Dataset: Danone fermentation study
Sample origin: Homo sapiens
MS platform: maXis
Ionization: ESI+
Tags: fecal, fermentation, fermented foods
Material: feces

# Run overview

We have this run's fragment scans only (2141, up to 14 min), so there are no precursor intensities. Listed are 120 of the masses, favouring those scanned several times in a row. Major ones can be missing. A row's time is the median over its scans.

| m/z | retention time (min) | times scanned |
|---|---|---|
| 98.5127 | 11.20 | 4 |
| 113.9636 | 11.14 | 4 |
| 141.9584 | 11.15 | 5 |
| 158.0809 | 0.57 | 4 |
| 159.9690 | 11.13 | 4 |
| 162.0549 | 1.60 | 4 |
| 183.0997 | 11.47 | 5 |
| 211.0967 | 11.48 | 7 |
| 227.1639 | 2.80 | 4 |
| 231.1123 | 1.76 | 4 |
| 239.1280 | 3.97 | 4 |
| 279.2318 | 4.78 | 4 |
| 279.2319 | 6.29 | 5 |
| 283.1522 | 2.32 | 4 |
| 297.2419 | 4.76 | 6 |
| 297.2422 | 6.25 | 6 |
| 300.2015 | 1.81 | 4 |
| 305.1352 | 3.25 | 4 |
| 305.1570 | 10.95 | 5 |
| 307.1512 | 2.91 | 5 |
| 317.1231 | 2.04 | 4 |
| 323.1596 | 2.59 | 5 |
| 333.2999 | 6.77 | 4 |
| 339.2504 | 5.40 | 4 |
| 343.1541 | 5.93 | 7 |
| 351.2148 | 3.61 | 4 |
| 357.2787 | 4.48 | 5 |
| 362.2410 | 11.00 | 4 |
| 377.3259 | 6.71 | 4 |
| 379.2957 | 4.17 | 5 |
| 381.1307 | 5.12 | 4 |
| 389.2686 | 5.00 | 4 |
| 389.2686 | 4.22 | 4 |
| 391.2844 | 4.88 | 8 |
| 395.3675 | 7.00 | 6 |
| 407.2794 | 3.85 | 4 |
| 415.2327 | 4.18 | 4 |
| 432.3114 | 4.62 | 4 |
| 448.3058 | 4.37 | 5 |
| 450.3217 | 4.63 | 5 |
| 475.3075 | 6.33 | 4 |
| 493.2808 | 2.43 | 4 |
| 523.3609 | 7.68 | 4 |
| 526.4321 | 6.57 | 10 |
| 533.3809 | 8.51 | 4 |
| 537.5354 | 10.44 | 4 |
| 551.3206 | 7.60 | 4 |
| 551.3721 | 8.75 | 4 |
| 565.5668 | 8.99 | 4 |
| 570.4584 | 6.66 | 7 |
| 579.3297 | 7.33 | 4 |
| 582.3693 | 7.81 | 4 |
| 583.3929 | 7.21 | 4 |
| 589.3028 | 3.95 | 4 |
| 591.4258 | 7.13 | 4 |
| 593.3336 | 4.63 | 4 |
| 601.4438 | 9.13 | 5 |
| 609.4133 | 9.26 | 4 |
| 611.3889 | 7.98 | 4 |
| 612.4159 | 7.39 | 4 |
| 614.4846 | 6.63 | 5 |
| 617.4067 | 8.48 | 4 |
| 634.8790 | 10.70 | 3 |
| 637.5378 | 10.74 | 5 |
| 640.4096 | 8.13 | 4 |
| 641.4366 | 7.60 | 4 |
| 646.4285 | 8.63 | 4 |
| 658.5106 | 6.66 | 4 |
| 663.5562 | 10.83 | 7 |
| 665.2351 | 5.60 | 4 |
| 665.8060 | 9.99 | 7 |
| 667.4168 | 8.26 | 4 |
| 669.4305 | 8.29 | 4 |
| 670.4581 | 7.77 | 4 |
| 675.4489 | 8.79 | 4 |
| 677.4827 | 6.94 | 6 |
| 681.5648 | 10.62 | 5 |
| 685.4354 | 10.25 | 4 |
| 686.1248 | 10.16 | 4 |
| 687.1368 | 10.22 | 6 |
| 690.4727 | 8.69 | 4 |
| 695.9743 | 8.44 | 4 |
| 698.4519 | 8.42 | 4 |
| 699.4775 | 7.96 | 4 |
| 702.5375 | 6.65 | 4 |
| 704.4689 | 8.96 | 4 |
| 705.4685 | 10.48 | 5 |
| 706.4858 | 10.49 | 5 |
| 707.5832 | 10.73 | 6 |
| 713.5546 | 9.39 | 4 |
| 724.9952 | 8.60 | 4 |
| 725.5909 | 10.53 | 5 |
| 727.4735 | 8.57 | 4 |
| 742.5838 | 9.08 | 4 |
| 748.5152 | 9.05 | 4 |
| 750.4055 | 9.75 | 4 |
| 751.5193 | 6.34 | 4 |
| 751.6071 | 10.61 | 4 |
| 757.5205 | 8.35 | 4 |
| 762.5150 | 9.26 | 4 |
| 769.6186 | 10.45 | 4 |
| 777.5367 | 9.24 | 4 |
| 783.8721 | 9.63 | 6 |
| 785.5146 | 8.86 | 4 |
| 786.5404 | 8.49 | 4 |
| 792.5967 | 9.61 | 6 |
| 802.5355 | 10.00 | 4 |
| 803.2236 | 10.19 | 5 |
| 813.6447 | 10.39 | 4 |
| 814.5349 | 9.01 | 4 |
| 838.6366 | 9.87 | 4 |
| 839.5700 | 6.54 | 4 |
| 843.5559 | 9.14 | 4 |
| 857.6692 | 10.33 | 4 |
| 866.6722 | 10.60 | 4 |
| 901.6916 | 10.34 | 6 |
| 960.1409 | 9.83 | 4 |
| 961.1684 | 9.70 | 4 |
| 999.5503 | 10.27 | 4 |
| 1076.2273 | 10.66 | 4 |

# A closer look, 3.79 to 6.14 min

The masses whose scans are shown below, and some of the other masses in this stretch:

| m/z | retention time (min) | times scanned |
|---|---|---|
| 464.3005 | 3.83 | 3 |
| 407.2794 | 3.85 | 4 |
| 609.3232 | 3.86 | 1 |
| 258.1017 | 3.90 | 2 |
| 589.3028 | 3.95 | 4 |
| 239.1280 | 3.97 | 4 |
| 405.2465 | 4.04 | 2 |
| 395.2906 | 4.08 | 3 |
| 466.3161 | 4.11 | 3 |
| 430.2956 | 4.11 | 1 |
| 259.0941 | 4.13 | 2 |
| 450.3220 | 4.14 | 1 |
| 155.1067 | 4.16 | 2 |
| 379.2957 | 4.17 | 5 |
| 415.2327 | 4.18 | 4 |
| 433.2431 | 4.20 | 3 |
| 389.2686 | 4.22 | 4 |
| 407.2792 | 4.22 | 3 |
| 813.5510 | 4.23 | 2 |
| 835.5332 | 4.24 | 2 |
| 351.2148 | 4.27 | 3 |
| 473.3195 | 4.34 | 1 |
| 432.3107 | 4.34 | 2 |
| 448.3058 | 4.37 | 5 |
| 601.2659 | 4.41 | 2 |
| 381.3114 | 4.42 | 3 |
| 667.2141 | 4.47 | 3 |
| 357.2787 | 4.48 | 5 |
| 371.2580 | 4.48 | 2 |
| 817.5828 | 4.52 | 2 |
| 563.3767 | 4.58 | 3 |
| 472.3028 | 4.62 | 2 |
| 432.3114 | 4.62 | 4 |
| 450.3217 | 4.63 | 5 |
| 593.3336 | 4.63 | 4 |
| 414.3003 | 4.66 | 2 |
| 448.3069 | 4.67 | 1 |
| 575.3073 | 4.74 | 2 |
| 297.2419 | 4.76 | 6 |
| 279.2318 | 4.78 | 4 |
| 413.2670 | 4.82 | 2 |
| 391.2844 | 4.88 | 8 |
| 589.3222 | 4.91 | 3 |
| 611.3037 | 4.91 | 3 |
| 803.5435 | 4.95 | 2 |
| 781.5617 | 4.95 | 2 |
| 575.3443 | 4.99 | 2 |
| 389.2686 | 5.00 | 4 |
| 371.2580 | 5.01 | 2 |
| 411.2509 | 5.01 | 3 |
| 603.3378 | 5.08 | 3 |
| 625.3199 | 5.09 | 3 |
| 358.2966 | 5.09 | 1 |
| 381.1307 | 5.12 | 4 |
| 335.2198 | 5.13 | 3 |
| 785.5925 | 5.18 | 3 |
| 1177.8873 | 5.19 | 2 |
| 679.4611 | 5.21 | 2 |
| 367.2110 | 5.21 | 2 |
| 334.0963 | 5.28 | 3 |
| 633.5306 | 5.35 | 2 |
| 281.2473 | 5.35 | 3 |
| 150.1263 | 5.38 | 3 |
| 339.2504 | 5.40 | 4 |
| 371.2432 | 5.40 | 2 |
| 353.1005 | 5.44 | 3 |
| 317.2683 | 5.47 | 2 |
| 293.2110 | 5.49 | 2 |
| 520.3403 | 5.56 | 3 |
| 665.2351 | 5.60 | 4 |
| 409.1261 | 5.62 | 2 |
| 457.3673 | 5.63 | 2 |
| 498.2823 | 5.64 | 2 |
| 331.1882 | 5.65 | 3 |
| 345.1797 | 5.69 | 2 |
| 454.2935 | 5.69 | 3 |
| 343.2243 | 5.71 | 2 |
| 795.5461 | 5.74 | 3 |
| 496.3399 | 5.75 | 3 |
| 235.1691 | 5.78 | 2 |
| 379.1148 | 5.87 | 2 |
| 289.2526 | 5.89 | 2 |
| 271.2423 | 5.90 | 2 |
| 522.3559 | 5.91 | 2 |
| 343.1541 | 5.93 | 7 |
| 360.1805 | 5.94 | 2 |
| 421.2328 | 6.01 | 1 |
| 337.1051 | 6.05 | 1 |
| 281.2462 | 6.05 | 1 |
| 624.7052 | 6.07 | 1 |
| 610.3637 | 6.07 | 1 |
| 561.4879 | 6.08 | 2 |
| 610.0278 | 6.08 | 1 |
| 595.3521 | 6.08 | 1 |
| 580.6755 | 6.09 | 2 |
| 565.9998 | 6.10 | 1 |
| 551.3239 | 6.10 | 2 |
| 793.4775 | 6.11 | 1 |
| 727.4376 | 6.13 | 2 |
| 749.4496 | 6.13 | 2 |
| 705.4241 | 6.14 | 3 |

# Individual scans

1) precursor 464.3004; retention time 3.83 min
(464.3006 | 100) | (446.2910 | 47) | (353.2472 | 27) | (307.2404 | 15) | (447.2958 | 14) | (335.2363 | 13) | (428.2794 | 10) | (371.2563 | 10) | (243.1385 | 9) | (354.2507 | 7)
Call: Ion C26H42NO6+, likely [M+H]+ of C26H41NO6; structure open. (p = 0.93). Class: Steroids and steroid derivatives.
Candidates for C26H41NO6 [M+H]+, with the chance of each: CC(CCC(=O)NCC(=O)O)C1CCC2C3C(O)CC4CC(O)CCC4(C)C3CC(=O)C12C (in silico) (18%); something else (82%)
Peak assignments: m/z 243.1385 C16H19O2+; m/z 335.2363 C24H31O+; m/z 353.2472 C24H33O2+; m/z 371.2563 C24H35O3+ (loss of C2H7NO3); m/z 428.2794 C26H38NO4+ (loss of 2 H2O); m/z 446.2910 C26H40NO5+ (loss of H2O); m/z 464.3006 C26H42NO6+ precursor

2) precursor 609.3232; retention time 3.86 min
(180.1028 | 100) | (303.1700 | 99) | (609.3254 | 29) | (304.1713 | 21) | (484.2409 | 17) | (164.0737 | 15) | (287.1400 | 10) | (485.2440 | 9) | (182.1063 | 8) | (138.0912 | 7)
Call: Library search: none. No formula scored well. By mass alone: 138.0912 C8H12NO+.

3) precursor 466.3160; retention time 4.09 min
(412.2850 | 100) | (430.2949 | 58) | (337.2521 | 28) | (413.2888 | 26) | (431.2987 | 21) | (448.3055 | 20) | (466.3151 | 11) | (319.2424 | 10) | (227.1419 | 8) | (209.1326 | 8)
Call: [M+H]+ of glycocholic acid (C26H43NO6); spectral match. CC12CCC(O)CC1CC(O)C1C2CC(O)C2(C)C(C(C)CCC(=O)NCC(=O)O)CCC12 Stereochemistry is not determined. (Steroids and steroid derivatives).
Peak assignments: m/z 209.1326 C16H17+; m/z 227.1419 C16H19O+; m/z 319.2424 C24H31+; m/z 337.2521 C24H33O+; m/z 412.2850 C26H38NO3+ (loss of 3 H2O); m/z 430.2949 C26H40NO4+ (loss of 2 H2O); m/z 448.3055 C26H42NO5+ (loss of H2O); m/z 466.3151 C26H44NO6+ precursor

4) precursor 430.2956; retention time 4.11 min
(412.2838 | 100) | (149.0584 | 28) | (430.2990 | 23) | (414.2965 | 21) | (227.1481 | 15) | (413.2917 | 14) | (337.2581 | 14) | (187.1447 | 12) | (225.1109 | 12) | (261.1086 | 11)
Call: Elutes with scan 3, and the two masses fit one molecule, C26H43NO6, as [M+H]+ there and [M+H-2H2O]+ here. So this ion is probably C26H40NO4+.
Peak assignments: m/z 412.2838 C26H38NO3+ (loss of H2O); m/z 413.2917 C26H39NO3+•; m/z 430.2990 C26H40NO4+ precursor

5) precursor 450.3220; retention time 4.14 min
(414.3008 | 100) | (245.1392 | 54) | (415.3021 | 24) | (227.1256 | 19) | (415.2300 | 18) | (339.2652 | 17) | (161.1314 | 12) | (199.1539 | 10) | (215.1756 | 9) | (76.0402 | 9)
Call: Tentatively glycodeoxycholic acid, CC(CCC(=O)NCC(=O)O)C1CCC2C3CCC4CC(O)CCC4(C)C3CC(O)C12C (C26H43NO5, [M+H]+).

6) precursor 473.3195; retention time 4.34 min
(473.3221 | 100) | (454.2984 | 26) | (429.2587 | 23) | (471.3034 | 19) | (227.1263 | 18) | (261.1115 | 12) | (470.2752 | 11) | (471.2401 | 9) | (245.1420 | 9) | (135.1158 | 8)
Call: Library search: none. No formula scored well.

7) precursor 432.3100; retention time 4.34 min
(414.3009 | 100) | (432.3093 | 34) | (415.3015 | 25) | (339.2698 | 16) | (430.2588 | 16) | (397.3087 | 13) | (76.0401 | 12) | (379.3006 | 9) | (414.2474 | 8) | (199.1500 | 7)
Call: The ion is C26H42NO4+. (p = 1.00).
Peak assignments: m/z 76.0401 C2H6NO2+; m/z 414.3009 C26H40NO3+ (loss of H2O); m/z 432.3093 C26H42NO4+ precursor

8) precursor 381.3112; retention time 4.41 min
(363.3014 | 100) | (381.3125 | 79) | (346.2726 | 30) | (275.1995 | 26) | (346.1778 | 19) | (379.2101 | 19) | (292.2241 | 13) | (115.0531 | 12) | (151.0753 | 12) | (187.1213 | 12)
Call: The ion is C22H41N2O3+. (p = 0.92).
Peak assignments: m/z 151.0753 C9H11O2+; m/z 346.2726 C22H36NO2+ (loss of H2O + NH3); m/z 363.3014 C22H39N2O2+ (loss of H2O); m/z 381.3125 C22H41N2O3+ precursor

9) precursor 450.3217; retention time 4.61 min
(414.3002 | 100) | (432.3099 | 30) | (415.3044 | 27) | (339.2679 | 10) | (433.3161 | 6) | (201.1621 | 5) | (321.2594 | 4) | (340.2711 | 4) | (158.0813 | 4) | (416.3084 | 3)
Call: [M+H]+, C26H43NO5, CC(CCC(=O)NCC(=O)O)C1CCC2C3C(O)CC4CC(O)CCC4(C)C3CCC12C, Glycoursodeoxycholic acid [level 2] The spectrum does not separate it from Glycohyodeoxycholic acid (CC(CCC(=O)NCC(=O)O)C1CCC2C3CC(O)C4CC(O)CCC4(C)C3CCC12C). Belongs to Lipids and lipid-like molecules > Steroids and steroid derivatives.
Peak assignments: m/z 158.0813 C7H12NO3+; m/z 339.2679 C24H35O+; m/z 414.3002 C26H40NO3+ (loss of 2 H2O); m/z 432.3099 C26H42NO4+ (loss of H2O)

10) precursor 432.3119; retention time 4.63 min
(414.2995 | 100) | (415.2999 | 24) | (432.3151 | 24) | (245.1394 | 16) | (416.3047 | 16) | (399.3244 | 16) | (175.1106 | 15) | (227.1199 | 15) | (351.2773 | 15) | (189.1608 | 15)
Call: Elutes with scan 9, and together they fit one molecule, C26H43NO5, as [M+H]+ there and [M+H-H2O]+ here. That would make the ion C26H42NO4+.

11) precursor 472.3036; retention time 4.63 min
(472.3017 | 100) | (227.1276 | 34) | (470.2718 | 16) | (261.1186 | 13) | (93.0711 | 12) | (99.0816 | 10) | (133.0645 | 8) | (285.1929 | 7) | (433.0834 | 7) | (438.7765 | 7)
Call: Elutes with scan 9, and the two masses fit one molecule, C26H43NO5, as [M+H]+ there and [M+Na]+ here. The ion is then C26H43NNaO5+.

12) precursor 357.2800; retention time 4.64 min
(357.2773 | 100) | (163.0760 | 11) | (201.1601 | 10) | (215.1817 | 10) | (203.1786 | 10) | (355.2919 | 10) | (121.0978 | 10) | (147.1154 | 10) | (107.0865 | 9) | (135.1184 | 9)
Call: Ion formula probably C24H37O2+.

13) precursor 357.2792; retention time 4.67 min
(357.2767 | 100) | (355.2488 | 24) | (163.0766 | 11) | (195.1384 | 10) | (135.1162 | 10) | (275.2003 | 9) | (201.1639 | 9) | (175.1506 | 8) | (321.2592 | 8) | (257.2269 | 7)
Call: Ion formula probably C24H37O2+.

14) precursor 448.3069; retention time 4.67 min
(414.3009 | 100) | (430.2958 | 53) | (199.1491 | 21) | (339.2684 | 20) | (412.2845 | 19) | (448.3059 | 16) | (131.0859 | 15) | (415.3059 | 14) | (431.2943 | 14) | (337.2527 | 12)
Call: The ion is C26H42NO5+.

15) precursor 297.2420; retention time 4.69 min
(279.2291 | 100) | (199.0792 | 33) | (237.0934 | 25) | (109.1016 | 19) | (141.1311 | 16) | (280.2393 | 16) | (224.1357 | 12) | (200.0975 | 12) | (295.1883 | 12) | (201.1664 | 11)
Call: Ion formula probably C18H33O3+. Much of the strong signal is not assigned to this ion.

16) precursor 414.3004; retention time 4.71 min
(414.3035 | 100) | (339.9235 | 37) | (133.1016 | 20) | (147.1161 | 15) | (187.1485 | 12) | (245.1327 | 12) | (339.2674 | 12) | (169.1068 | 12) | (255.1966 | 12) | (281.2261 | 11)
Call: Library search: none. No formula scored well. Neutral losses: C2H5NO2 to 339.2674. By mass alone: 147.1161 C11H15+, 133.1016 C10H13+.

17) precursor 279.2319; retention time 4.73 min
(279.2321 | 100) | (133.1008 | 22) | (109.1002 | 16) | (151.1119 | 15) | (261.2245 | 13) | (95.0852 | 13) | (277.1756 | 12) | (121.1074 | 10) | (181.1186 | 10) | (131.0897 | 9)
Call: The ion is C18H31O2+.

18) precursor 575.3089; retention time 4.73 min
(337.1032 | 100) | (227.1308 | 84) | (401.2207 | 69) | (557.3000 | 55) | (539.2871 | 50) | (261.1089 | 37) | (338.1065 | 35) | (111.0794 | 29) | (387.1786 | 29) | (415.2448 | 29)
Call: Ion formula probably C28H47O12+. A better scan would help confirm this.

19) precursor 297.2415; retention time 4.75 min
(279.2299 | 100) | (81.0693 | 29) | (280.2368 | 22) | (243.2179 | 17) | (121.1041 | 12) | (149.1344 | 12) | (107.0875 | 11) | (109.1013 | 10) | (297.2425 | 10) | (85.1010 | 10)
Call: Ion formula probably C18H33O3+.

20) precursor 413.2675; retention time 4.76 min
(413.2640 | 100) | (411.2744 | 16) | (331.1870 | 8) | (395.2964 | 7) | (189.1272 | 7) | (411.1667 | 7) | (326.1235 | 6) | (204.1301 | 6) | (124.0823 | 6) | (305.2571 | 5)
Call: Ion formula probably C24H38NaO4+. A better scan would help confirm this.

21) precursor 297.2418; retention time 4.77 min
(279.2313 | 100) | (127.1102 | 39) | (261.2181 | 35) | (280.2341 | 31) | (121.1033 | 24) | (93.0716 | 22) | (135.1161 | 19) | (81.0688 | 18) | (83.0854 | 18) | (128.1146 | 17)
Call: The ion is C18H33O3+. A better scan would help confirm this.

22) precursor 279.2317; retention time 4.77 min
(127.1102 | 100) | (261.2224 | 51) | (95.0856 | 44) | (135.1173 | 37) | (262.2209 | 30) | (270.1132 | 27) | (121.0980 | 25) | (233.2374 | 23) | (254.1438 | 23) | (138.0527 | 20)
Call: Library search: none. No formula scored well. By mass alone: 135.1173 C10H15+, 95.0856 C7H11+.

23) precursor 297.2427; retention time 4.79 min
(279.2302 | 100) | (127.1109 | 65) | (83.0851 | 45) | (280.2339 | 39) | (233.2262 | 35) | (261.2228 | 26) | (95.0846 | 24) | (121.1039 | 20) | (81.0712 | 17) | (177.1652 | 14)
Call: The ion is C18H33O3+. A better scan would help confirm this.

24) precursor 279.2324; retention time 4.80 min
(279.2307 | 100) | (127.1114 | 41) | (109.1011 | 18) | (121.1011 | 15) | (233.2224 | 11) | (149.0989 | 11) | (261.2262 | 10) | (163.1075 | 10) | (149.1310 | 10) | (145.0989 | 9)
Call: Ion formula probably C18H31O2+.

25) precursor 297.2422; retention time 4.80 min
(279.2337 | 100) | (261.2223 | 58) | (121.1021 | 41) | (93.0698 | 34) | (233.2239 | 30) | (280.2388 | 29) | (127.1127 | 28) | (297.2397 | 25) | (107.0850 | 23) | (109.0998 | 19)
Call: The ion is C18H33O3+.

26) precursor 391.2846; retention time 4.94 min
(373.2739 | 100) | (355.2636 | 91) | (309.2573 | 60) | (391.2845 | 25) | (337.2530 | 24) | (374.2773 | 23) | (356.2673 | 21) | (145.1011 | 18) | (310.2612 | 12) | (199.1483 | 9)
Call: [M+H]+, C24H38O4, CC(CCC(=O)O)C1CCC2C3CCC4CC(O)CCC4(C)C3CC(=O)C12C, 12-Ketolithocholic acid [level 2] Stereochemistry is not determined. (Steroids and steroid derivatives).
Peak assignments: m/z 145.1011 C11H13+; m/z 199.1483 C15H19+; m/z 309.2573 C23H33+; m/z 337.2530 C24H33O+ (loss of 3 H2O); m/z 355.2636 C24H35O2+ (loss of 2 H2O); m/z 373.2739 C24H37O3+ (loss of H2O); m/z 391.2845 C24H39O4+ precursor

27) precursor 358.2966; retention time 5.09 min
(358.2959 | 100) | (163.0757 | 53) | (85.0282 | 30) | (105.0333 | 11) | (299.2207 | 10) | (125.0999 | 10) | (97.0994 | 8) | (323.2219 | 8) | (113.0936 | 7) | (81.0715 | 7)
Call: [M+H]+ of CAR 13:0, C20H39NO4 (rule-based lipid annotation).
Peak assignments: m/z 85.0282 C4H5O2+; m/z 105.0333 C7H5O+; m/z 163.0757 C10H11O2+; m/z 299.2207 C17H31O4+ (loss of C3H9N); m/z 358.2959 C20H40NO4+ precursor

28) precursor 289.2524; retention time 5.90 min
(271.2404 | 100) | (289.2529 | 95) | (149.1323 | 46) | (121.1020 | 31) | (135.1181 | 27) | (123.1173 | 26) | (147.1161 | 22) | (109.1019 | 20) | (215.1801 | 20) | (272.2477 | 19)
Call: The ion is C20H33O+. A better scan would help confirm this.

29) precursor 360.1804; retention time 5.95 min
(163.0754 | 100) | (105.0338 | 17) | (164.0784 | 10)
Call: Tentatively Di(propylene glycol) dibenzoate, CC(COCC(C)OC(=O)c1ccccc1)OC(=O)c1ccccc1 (C20H22O5, [M+NH4]+). (p = 0.51). Class: Benzene and substituted derivatives.
Candidates for C20H22O5 [M+NH4]+, with the chance of each: Di(propylene glycol) dibenzoate, CC(COCC(C)OC(=O)c1ccccc1)OC(=O)c1ccccc1 (51%); 2-(2-benzoyloxypropoxy)propyl benzoate, CC(COC(=O)c1ccccc1)OCC(C)OC(=O)c1ccccc1 (14%); 2-(1-benzoyloxypropan-2-yloxy)propyl benzoate, CC(COC(=O)c1ccccc1)OC(C)COC(=O)c1ccccc1 (6%); 3-(3-benzoyloxypropoxy)propyl benzoate, O=C(OCCCOCCCOC(=O)c1ccccc1)c1ccccc1 (4%); something else (25%)
Peak assignments: m/z 105.0338 C7H5O+; m/z 163.0754 C10H11O2+

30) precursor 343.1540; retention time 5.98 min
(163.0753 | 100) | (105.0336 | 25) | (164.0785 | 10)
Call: Elutes with scan 29, and the two masses fit one molecule, C20H22O5, as [M+NH4]+ there and [M+H]+ here. [M+H]+ of C20H22O5; probably Di(propylene glycol) dibenzoate, CC(COCC(C)OC(=O)c1ccccc1)OC(=O)c1ccccc1 or a near isomer. (p = 0.84). Class: Benzene and substituted derivatives.
Candidates for C20H22O5 [M+H]+, with the chance of each: Di(propylene glycol) dibenzoate, CC(COCC(C)OC(=O)c1ccccc1)OC(=O)c1ccccc1 (34%); 2-(2-benzoyloxypropoxy)propyl benzoate, CC(COC(=O)c1ccccc1)OCC(C)OC(=O)c1ccccc1 (11%); 3-(3-benzoyloxypropoxy)propyl benzoate, O=C(OCCCOCCCOC(=O)c1ccccc1)c1ccccc1 (10%); 2-(1-benzoyloxypropan-2-yloxy)propyl benzoate, CC(COC(=O)c1ccccc1)OC(C)COC(=O)c1ccccc1 (9%); something else (36%)
Peak assignments: m/z 105.0336 C7H5O+; m/z 163.0753 C10H11O2+

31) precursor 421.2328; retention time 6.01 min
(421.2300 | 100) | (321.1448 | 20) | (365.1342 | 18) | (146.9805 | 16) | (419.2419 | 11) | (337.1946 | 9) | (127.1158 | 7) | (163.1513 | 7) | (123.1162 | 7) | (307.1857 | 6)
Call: Ion formula probably C18H39NaO7P+. A better scan would help confirm this.

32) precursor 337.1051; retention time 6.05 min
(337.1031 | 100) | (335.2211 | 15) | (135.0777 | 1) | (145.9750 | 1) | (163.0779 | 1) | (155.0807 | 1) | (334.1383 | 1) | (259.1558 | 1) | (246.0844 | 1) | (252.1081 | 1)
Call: The ion is C18H18NaO5+. Another ion of the same compound would help confirm this.

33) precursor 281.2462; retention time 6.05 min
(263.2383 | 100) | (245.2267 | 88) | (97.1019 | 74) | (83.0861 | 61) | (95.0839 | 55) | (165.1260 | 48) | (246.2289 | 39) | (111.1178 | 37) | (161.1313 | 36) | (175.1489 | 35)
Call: The ion is C18H33O2+. A better scan would help confirm this.

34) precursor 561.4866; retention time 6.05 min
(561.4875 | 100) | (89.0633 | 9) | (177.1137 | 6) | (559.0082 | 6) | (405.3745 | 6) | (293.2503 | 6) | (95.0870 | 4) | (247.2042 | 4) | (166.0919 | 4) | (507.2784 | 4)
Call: Ion formula probably C36H65O4+. A better scan would help confirm this.

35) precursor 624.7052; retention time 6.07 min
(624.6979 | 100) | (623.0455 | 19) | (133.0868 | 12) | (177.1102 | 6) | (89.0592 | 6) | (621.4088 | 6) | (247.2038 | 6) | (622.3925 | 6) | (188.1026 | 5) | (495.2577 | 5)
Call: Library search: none. No formula scored well. By mass alone: 89.0592 C4H9O2+. Commonly read as 89.0592 (polyethylene glycol unit), though other structures fit.

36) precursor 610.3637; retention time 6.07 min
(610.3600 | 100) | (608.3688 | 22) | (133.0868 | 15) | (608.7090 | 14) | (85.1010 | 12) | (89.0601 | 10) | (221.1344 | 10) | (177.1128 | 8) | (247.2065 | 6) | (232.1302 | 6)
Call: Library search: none. No formula scored well. By mass alone: 89.0601 C4H9O2+, 85.1010 C6H13+. Commonly read as 89.0601 (polyethylene glycol unit), though other structures fit.

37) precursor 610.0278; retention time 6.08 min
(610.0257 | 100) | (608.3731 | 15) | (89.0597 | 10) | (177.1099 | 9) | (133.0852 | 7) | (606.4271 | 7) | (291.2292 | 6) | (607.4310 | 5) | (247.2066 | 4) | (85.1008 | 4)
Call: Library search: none. No formula scored well. By mass alone: 89.0597 C4H9O2+, 85.1008 C6H13+. Commonly read as 89.0597 (polyethylene glycol unit), though other structures fit.

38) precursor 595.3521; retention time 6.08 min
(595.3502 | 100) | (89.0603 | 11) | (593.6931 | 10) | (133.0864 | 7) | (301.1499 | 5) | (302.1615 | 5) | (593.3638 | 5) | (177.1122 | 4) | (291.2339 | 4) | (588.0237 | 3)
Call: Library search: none. No formula scored well. By mass alone: 133.0864 C6H13O3+, 89.0603 C4H9O2+. Commonly read as 133.0864 (polyethylene glycol unit), 89.0603 (polyethylene glycol unit), though other structures fit.

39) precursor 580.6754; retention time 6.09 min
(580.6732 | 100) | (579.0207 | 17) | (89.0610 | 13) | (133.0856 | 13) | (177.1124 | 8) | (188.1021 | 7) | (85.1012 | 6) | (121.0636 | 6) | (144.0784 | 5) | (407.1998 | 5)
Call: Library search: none. No formula scored well. By mass alone: 133.0856 C6H13O3+, 85.1012 C6H13+. Commonly read as 133.0856 (polyethylene glycol unit), though other structures fit.

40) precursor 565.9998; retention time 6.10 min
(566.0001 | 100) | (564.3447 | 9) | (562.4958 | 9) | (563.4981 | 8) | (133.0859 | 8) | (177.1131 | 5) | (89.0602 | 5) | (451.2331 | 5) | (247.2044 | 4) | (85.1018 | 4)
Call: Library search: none. No formula scored well. By mass alone: 133.0859 C6H13O3+, 89.0602 C4H9O2+, 85.1018 C6H13+. Commonly read as 133.0859 (polyethylene glycol unit), 89.0602 (polyethylene glycol unit), though other structures fit.

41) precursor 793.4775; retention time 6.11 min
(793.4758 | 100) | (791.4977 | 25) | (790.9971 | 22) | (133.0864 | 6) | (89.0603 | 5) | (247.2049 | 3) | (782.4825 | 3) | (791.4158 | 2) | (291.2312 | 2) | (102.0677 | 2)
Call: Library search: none. No formula scored well. By mass alone: 133.0864 C6H13O3+, 89.0603 C4H9O2+. Commonly read as 133.0864 (polyethylene glycol unit), 89.0603 (polyethylene glycol unit), though other structures fit.

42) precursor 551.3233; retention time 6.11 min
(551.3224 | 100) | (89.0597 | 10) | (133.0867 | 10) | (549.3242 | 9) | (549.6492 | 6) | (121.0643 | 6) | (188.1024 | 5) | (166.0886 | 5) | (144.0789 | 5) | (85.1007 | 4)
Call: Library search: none. No formula scored well. By mass alone: 89.0597 C4H9O2+, 85.1007 C6H13+. Commonly read as 89.0597 (polyethylene glycol unit), though other structures fit.

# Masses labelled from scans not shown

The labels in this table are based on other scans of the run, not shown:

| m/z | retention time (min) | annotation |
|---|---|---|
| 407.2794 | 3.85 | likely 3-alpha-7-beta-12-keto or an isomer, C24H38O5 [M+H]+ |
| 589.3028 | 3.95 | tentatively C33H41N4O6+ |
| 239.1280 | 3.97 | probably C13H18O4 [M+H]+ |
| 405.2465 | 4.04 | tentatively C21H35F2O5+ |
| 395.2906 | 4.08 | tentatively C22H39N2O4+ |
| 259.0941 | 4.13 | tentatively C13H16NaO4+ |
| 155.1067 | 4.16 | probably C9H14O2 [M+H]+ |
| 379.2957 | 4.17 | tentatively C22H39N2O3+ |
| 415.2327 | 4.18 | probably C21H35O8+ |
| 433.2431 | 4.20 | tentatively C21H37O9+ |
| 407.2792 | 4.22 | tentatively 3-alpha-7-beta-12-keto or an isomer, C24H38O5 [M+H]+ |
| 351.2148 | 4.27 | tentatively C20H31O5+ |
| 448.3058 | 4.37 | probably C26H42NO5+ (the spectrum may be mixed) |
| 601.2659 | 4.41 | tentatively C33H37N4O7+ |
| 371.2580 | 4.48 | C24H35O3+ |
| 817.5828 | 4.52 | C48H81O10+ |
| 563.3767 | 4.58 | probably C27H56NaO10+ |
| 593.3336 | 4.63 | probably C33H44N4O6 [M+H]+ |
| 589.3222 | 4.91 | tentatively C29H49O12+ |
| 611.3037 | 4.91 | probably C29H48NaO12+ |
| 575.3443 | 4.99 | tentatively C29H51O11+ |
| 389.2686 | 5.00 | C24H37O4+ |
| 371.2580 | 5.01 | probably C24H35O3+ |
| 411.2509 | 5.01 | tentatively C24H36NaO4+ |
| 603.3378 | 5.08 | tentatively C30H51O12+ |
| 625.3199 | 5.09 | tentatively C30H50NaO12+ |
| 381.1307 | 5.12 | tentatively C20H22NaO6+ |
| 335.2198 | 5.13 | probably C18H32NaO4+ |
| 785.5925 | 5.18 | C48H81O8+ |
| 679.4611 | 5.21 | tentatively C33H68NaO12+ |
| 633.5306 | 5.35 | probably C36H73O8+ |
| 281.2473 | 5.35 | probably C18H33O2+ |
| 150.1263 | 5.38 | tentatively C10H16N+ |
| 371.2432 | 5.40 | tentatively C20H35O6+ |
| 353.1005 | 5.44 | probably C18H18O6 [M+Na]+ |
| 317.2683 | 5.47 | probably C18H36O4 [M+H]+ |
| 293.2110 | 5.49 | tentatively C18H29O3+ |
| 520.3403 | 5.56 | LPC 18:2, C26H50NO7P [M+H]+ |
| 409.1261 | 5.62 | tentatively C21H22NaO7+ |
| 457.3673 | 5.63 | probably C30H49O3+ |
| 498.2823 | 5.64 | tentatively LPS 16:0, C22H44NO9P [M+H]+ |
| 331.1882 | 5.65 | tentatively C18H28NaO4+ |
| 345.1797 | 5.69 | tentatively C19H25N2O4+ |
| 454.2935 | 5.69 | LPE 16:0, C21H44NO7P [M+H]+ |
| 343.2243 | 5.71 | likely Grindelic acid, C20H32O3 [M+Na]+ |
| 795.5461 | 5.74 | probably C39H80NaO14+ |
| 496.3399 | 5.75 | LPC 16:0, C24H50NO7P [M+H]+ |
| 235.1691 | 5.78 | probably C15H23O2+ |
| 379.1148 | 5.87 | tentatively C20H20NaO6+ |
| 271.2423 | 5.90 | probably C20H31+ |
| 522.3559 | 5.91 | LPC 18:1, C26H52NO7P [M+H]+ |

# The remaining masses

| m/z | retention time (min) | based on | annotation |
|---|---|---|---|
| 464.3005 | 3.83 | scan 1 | probably C26H41NO6 [M+H]+ |
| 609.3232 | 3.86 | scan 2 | unknown |
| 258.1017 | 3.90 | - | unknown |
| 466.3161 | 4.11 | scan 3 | putatively glycocholic acid, C26H43NO6 [M+H]+ |
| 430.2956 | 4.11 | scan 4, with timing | probably [M+H-2H2O]+ of the molecule that gives 466.3161 (putatively glycocholic acid) |
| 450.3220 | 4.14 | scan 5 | tentatively glycodeoxycholic acid, C26H43NO5 [M+H]+ |
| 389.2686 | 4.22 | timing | probably [M+H-H2O]+ of the molecule that gives 407.2792 (tentatively 3-alpha-7-beta-12-keto or an isomer) |
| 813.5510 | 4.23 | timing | probably [2M+H]+ of the molecule that gives 407.2792 (tentatively 3-alpha-7-beta-12-keto or an isomer) |
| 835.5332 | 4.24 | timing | probably [2M+Na]+ of the molecule that gives 407.2792 (tentatively 3-alpha-7-beta-12-keto or an isomer) |
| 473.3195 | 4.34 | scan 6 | unknown |
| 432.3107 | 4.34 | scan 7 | C26H42NO4+ |
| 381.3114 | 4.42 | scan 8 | C22H41N2O3+ |
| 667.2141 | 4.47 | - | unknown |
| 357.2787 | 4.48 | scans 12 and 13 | tentatively C24H37O2+ |
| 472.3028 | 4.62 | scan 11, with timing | probably [M+Na]+ of the molecule that gives 450.3217 (putatively Glycoursodeoxycholic acid or an isomer) |
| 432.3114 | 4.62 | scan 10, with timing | probably [M+H-H2O]+ of the molecule that gives 450.3217 (putatively Glycoursodeoxycholic acid or an isomer) |
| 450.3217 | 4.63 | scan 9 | putatively Glycoursodeoxycholic acid or an isomer, C26H43NO5 [M+H]+ |
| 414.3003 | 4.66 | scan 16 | unknown |
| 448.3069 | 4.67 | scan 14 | probably C26H42NO5+ |
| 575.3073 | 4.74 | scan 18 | tentatively C28H47O12+ |
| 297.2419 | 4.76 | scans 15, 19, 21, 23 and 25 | tentatively C18H33O3+ (the spectrum may be mixed) |
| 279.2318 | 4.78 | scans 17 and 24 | probably C18H31O2+ |
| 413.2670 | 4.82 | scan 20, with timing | probably [M+Na]+ of the molecule that gives 391.2844 (putatively 12-Ketolithocholic acid) |
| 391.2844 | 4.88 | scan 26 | putatively 12-Ketolithocholic acid, C24H38O4 [M+H]+ |
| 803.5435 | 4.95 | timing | probably [2M+Na]+ of the molecule that gives 391.2844 (putatively 12-Ketolithocholic acid) |
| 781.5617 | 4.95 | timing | probably [2M+H]+ of the molecule that gives 391.2844 (putatively 12-Ketolithocholic acid) |
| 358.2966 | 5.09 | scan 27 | CAR 13:0, C20H39NO4 [M+H]+ |
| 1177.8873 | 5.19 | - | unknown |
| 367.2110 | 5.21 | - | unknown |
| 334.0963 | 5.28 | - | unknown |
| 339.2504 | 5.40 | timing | probably [M+Na]+ of the molecule that gives 317.2683 (C18H36O4) |
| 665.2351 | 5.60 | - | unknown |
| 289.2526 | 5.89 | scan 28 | probably C20H33O+ |
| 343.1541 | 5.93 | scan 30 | likely Di(propylene glycol) dibenzoate or an isomer, C20H22O5 [M+H]+, usually a lab contaminant |
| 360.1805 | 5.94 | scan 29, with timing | probably [M+NH4]+ of the molecule that gives 343.1541 (likely Di(propylene glycol) dibenzoate or an isomer), usually a lab contaminant |
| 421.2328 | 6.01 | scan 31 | tentatively C18H39NaO7P+ |
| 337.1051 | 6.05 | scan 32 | probably C18H18NaO5+ |
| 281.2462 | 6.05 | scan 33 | probably C18H33O2+ |
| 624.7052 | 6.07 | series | likely an ethoxylated polymer, one of a series 44.026 Da apart in neutral mass |
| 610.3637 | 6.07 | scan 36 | unknown |
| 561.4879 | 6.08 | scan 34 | tentatively C36H65O4+ |
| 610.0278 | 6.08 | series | likely an ethoxylated polymer, one of a series 44.026 Da apart in neutral mass |
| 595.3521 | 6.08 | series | likely an ethoxylated polymer, one of a series 44.026 Da apart in neutral mass |
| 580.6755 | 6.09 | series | likely an ethoxylated polymer, one of a series 44.026 Da apart in neutral mass |
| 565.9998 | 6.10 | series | likely an ethoxylated polymer, one of a series 44.026 Da apart in neutral mass |
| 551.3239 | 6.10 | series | likely an ethoxylated polymer, one of a series 44.026 Da apart in neutral mass |
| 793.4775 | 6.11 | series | likely an ethoxylated polymer, one of a series 44.026 Da apart in neutral mass |
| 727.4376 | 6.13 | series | likely an ethoxylated polymer, one of a series 44.026 Da apart in neutral mass |
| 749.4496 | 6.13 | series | likely an ethoxylated polymer, one of a series 44.026 Da apart in neutral mass |
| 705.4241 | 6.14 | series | likely an ethoxylated polymer, one of a series 44.026 Da apart in neutral mass |

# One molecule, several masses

- At 4.11 min, 2 masses probably come from one molecule, putatively glycocholic acid (C26H43NO6): 466.3161 [M+H]+ and 430.2956 [M+H-2H2O]+.
- At 4.22 min, 4 masses probably come from one molecule, tentatively 3-alpha-7-beta-12-keto or an isomer (C24H38O5): 407.2792 [M+H]+, 389.2686 [M+H-H2O]+, 813.5510 [2M+H]+ and 835.5332 [2M+Na]+.
- At 4.63 min, 3 masses probably come from one molecule, putatively Glycoursodeoxycholic acid or an isomer (C26H43NO5): 450.3217 [M+H]+, 472.3028 [M+Na]+ and 432.3114 [M+H-H2O]+.
- At 4.88 min, 4 masses probably come from one molecule, putatively 12-Ketolithocholic acid (C24H38O4): 391.2844 [M+H]+, 413.2670 [M+Na]+, 781.5617 [2M+H]+ and 803.5435 [2M+Na]+.
- At 5.47 min, 2 masses probably come from one molecule, C18H36O4: 317.2683 [M+H]+ and 339.2504 [M+Na]+.
- At 5.93 min, 2 masses probably come from one molecule, likely Di(propylene glycol) dibenzoate or an isomer (C20H22O5), usually a lab contaminant: 343.1541 [M+H]+ and 360.1805 [M+NH4]+.